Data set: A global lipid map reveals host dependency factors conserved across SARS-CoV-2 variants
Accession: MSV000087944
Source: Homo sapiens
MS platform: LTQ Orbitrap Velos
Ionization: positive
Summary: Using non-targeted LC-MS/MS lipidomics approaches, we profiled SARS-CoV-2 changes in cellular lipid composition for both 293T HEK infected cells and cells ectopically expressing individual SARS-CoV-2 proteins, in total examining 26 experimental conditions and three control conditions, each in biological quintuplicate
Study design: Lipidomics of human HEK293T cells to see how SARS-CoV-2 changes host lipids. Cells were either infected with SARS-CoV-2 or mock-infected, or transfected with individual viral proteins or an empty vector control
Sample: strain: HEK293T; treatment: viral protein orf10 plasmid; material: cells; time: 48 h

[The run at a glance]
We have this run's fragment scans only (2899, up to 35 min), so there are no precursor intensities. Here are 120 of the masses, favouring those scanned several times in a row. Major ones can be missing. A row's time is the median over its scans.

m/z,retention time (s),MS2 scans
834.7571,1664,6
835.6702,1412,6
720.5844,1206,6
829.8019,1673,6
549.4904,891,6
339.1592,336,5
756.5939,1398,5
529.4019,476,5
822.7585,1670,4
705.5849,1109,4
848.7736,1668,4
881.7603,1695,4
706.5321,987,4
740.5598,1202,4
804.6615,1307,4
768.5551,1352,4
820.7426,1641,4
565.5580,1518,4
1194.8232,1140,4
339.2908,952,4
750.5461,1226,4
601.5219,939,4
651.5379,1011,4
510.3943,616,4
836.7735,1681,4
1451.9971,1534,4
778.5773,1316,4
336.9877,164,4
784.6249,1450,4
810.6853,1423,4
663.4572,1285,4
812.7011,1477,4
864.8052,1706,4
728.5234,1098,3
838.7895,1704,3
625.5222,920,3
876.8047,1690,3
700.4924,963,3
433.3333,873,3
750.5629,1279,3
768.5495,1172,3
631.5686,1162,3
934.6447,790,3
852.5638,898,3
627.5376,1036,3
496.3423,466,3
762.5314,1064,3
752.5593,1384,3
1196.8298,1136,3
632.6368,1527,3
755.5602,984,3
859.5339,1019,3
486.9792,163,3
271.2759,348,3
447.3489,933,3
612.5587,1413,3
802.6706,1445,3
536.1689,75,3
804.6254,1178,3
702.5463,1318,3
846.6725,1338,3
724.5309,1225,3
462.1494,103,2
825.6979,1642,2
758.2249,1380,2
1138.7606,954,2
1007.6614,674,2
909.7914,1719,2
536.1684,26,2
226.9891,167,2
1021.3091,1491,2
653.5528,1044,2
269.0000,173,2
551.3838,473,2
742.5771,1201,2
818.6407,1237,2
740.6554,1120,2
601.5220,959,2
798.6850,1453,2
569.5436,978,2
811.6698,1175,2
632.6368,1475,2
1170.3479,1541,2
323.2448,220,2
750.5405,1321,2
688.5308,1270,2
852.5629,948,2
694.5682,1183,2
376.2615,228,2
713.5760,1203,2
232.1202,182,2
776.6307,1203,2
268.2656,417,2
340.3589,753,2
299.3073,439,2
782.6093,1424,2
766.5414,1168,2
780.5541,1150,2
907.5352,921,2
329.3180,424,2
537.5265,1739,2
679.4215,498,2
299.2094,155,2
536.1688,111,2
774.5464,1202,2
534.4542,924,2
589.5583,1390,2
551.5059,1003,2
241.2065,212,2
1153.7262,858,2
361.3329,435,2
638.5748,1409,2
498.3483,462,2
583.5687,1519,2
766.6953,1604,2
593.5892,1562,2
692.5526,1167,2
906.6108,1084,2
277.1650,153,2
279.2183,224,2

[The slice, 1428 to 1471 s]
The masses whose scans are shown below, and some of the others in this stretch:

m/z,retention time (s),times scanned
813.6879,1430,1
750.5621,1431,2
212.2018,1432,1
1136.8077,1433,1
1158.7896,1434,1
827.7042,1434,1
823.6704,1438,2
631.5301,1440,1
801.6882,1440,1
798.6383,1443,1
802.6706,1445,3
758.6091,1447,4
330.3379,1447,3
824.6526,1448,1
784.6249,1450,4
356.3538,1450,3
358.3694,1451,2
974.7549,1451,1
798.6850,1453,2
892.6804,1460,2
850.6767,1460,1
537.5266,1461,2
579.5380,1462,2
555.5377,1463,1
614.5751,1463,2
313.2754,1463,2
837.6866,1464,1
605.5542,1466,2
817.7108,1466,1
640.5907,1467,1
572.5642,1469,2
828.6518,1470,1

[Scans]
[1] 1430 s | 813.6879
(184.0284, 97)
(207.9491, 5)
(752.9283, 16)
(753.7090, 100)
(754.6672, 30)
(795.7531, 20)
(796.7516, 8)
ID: Ion formula probably C47H94N2O6P+.

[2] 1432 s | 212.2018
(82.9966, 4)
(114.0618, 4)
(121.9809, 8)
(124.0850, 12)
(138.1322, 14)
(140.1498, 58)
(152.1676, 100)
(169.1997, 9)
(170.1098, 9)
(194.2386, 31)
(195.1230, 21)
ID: Ion formula probably C13H26NO+. This scan alone may not settle the call. Much of the strong signal is not assigned to this ion.

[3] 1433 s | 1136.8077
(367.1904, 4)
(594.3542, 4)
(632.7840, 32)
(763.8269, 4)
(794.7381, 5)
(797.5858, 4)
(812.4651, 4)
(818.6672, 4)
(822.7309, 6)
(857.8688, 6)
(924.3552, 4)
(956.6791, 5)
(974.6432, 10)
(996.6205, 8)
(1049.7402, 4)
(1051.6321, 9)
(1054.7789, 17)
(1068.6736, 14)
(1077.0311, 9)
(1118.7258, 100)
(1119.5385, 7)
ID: Ion formula probably C60H114NO18+. This scan alone may not settle the call.

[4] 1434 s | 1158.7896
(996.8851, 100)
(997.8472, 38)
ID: Ion formula probably C60H113NNaO18+. This ion alone may not settle the call.

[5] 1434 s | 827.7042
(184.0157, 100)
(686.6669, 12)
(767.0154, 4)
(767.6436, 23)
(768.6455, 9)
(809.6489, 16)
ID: Ion formula probably C48H96N2O6P+. This scan alone may not settle the call.

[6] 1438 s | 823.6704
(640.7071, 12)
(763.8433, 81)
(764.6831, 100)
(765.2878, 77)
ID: Ion formula C46H93N2NaO6P+; adduct and structure open. This scan alone may not settle the call. Much of the strong signal is not assigned to this ion.

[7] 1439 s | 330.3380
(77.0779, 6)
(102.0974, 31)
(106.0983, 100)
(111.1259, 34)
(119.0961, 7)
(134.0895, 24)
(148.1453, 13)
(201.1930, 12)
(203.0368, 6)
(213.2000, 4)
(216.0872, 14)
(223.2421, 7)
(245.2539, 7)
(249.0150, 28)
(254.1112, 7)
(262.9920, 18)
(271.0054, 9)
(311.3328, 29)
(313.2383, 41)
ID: Ion formula probably C20H44NO2+. Much of the strong signal is not assigned to this ion.

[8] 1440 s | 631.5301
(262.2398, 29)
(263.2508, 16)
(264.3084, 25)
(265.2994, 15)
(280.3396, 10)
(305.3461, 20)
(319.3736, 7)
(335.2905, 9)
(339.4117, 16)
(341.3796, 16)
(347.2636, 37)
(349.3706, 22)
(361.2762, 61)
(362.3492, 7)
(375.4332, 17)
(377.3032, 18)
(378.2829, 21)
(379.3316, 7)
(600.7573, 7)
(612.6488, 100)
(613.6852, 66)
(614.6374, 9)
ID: Ion formula probably C38H72NaO5+. This ion alone may not settle the call.

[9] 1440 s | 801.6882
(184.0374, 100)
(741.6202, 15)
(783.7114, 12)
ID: C46H94N2O6P+; most likely C46H93N2O6P as [M+H]+. No structure assigned.
Fragment ions: 741.6202 C44H86O6P+ (loss of C2H8N2) | 184.0374 C4H11NO5P+

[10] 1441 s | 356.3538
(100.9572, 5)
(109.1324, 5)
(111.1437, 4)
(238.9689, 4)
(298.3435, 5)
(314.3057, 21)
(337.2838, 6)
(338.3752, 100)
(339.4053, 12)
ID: Ion formula C22H46NO2+; adduct and structure open. Much of the strong signal is not assigned to this ion.

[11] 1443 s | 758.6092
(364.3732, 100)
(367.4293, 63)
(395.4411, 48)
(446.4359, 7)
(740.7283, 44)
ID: Ion formula probably C43H85NO7P+.

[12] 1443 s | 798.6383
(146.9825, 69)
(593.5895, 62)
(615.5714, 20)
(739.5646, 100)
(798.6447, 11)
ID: Likely the lipid PC O-36:0 (C44H90NO7P, [M+Na]+).
Fragment ions: 798.6447 C44H90NNaO7P+ (precursor) | 739.5646 C41H81NaO7P+ (loss of C3H9N) | 615.5714 C39H76NaO3+ (loss of C5H14NO4P) | 593.5895 C39H77O3+ | 146.9825 C2H5NaO4P+

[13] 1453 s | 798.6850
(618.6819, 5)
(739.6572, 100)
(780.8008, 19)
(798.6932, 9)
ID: Ion formula probably C47H92NO8+. This scan alone may not settle the call. Much of the strong signal is not assigned to this ion.

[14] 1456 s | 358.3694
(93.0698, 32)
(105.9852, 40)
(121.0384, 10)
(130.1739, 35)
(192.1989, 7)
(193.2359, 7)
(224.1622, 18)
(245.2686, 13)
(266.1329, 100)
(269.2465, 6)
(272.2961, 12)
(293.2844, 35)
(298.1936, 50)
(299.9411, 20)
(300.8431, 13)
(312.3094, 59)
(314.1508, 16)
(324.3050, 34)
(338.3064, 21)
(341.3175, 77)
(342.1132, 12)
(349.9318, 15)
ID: Ion formula probably C22H48NO2+. This scan alone may not settle the call.

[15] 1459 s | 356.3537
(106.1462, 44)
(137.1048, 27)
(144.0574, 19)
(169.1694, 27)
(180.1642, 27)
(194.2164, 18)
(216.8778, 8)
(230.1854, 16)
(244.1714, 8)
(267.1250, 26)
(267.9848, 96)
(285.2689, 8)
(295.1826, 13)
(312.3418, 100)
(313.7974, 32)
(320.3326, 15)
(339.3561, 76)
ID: Ion formula probably C22H46NO2+. Much of the strong signal is not assigned to this ion.

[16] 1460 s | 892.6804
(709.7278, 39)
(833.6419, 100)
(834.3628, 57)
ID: C50H96NNaO8P+; most likely C50H96NO8P as [M+Na]+. No structure assigned. Likely class: Glycerophospholipids. This scan alone may not settle the call.
Fragment ions: 833.6419 C48H91NaO7P+ (loss of C2H5NO)

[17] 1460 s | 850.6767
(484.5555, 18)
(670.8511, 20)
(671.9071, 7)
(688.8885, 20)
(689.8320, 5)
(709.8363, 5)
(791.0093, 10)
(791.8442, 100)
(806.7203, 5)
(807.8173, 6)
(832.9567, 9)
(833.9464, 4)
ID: Ion formula probably C48H93NNaO9+. This ion alone may not settle the call.

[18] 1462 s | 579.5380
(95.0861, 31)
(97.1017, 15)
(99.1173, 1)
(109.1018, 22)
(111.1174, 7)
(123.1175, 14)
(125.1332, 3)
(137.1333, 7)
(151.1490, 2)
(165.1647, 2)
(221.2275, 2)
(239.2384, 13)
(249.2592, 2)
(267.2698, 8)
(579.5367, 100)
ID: Ion formula probably C37H71O4+.
Fragment ions: 579.5367 C37H71O4+ (precursor) | 267.2698 C18H35O+ | 249.2592 C18H33+ | 239.2384 C16H31O+ | 221.2275 C16H29+ | 165.1647 C12H21+ | 151.1490 C11H19+ | 137.1333 C10H17+ | 125.1332 C9H17+ | 123.1175 C9H15+ | 111.1174 C8H15+ | 109.1018 C8H13+ | 99.1173 C7H15+ | 97.1017 C7H13+ | 95.0861 C7H11+

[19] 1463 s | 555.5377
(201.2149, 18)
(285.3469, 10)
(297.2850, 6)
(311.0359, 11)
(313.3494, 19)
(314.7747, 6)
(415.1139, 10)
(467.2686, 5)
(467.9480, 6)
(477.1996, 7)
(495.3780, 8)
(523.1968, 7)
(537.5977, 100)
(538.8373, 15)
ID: Ion formula probably C35H71O4+. This ion alone may not settle the call. Much of the strong signal is not assigned to this ion.

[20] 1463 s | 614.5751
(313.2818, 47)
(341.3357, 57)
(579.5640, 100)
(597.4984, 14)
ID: Ion formula probably C37H76NO5+. This scan alone may not settle the call. Much of the strong signal is not assigned to this ion.

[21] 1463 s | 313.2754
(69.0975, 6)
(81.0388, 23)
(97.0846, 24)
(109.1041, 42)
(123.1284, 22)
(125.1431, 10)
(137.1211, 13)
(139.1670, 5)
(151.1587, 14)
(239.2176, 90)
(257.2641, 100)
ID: Ion formula probably C19H37O3+. This scan alone may not settle the call. Much of the strong signal is not assigned to this ion.

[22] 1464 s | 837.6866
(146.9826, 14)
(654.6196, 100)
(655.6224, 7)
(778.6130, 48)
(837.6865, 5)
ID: Likely the lipid SM 42:1;O2 (C47H95N2O6P, [M+Na]+).
Fragment ions: 837.6865 C47H95N2NaO6P+ (precursor) | 778.6130 C44H86NNaO6P+ (loss of C3H9N) | 146.9826 C2H5NaO4P+

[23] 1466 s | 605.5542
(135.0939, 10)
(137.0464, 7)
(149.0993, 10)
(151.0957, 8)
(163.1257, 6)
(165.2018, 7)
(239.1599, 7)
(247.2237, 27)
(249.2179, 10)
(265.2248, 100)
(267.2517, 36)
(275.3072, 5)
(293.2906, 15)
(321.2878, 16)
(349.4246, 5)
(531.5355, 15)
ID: Ion formula C39H73O4+; adduct and structure open. This scan alone may not settle the call. Much of the strong signal is not assigned to this ion.

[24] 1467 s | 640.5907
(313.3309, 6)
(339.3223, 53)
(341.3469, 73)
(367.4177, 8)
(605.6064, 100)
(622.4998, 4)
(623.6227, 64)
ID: Ion formula C39H78NO5+; adduct and structure open. This scan alone may not settle the call. Much of the strong signal is not assigned to this ion.

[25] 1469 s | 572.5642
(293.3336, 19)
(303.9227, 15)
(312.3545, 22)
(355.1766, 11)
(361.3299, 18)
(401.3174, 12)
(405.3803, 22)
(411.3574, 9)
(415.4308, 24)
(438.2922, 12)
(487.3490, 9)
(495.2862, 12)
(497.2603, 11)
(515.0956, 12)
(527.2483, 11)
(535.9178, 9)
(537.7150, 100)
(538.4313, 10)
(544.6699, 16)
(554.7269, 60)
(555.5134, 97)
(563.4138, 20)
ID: Ion formula probably C35H74NO4+. This scan alone may not settle the call. Much of the strong signal is not assigned to this ion.

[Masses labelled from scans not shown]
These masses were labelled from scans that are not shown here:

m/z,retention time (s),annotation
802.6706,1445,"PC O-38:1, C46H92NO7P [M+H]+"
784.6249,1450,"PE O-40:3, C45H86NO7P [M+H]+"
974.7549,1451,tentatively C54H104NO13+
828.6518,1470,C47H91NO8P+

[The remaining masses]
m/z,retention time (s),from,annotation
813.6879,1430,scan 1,tentatively C47H94N2O6P+
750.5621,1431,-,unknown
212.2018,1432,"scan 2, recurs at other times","tentatively C13H26NO+ (the spectrum may be mixed) (perhaps background, or a peak's tail)"
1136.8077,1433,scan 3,tentatively C60H114NO18+
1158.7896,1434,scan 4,tentatively C60H113NNaO18+
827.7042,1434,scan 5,tentatively C48H96N2O6P+
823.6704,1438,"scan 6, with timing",probably [M+Na]+ of the molecule that gives 801.6882 (C46H93N2O6P)
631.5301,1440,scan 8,tentatively C38H72NaO5+
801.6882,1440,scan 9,probably C46H93N2O6P [M+H]+
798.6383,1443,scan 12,"likely PC O-36:0, C44H90NO7P [M+Na]+"
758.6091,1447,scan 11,tentatively C43H85NO7P+
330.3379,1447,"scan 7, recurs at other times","tentatively C20H44NO2+ (the spectrum may be mixed) (perhaps background, or a peak's tail)"
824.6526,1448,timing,probably [M+Na]+ of the molecule that gives 802.6706 (PC O-38:1)
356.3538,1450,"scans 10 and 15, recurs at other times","probably C22H46NO2+ (the spectrum may be mixed) (perhaps background, or a peak's tail)"
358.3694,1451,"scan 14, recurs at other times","tentatively C22H48NO2+ (perhaps background, or a peak's tail)"
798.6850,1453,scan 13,tentatively C47H92NO8+ (the spectrum may be mixed)
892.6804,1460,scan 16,probably C50H96NO8P [M+Na]+
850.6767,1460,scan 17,tentatively C48H93NNaO9+
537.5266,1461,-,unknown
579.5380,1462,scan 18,tentatively C37H71O4+
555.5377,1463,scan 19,tentatively C35H71O4+ (the spectrum may be mixed)
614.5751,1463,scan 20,tentatively C37H76NO5+ (the spectrum may be mixed)
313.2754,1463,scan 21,tentatively C19H37O3+ (the spectrum may be mixed)
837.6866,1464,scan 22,"likely SM 42:1;O2, C47H95N2O6P [M+Na]+"
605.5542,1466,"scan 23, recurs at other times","probably C39H73O4+ (the spectrum may be mixed) (perhaps background, or a peak's tail)"
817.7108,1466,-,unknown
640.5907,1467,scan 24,probably C39H78NO5+ (the spectrum may be mixed)
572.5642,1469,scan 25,tentatively C35H74NO4+ (the spectrum may be mixed)

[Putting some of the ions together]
- At 1440 s, 2 masses probably come from one molecule, C46H93N2O6P: 801.6882 [M+H]+ and 823.6704 [M+Na]+.
- At 1445 s, 2 masses probably come from one molecule, PC O-38:1 (C46H92NO7P): 802.6706 [M+H]+ and 824.6526 [M+Na]+.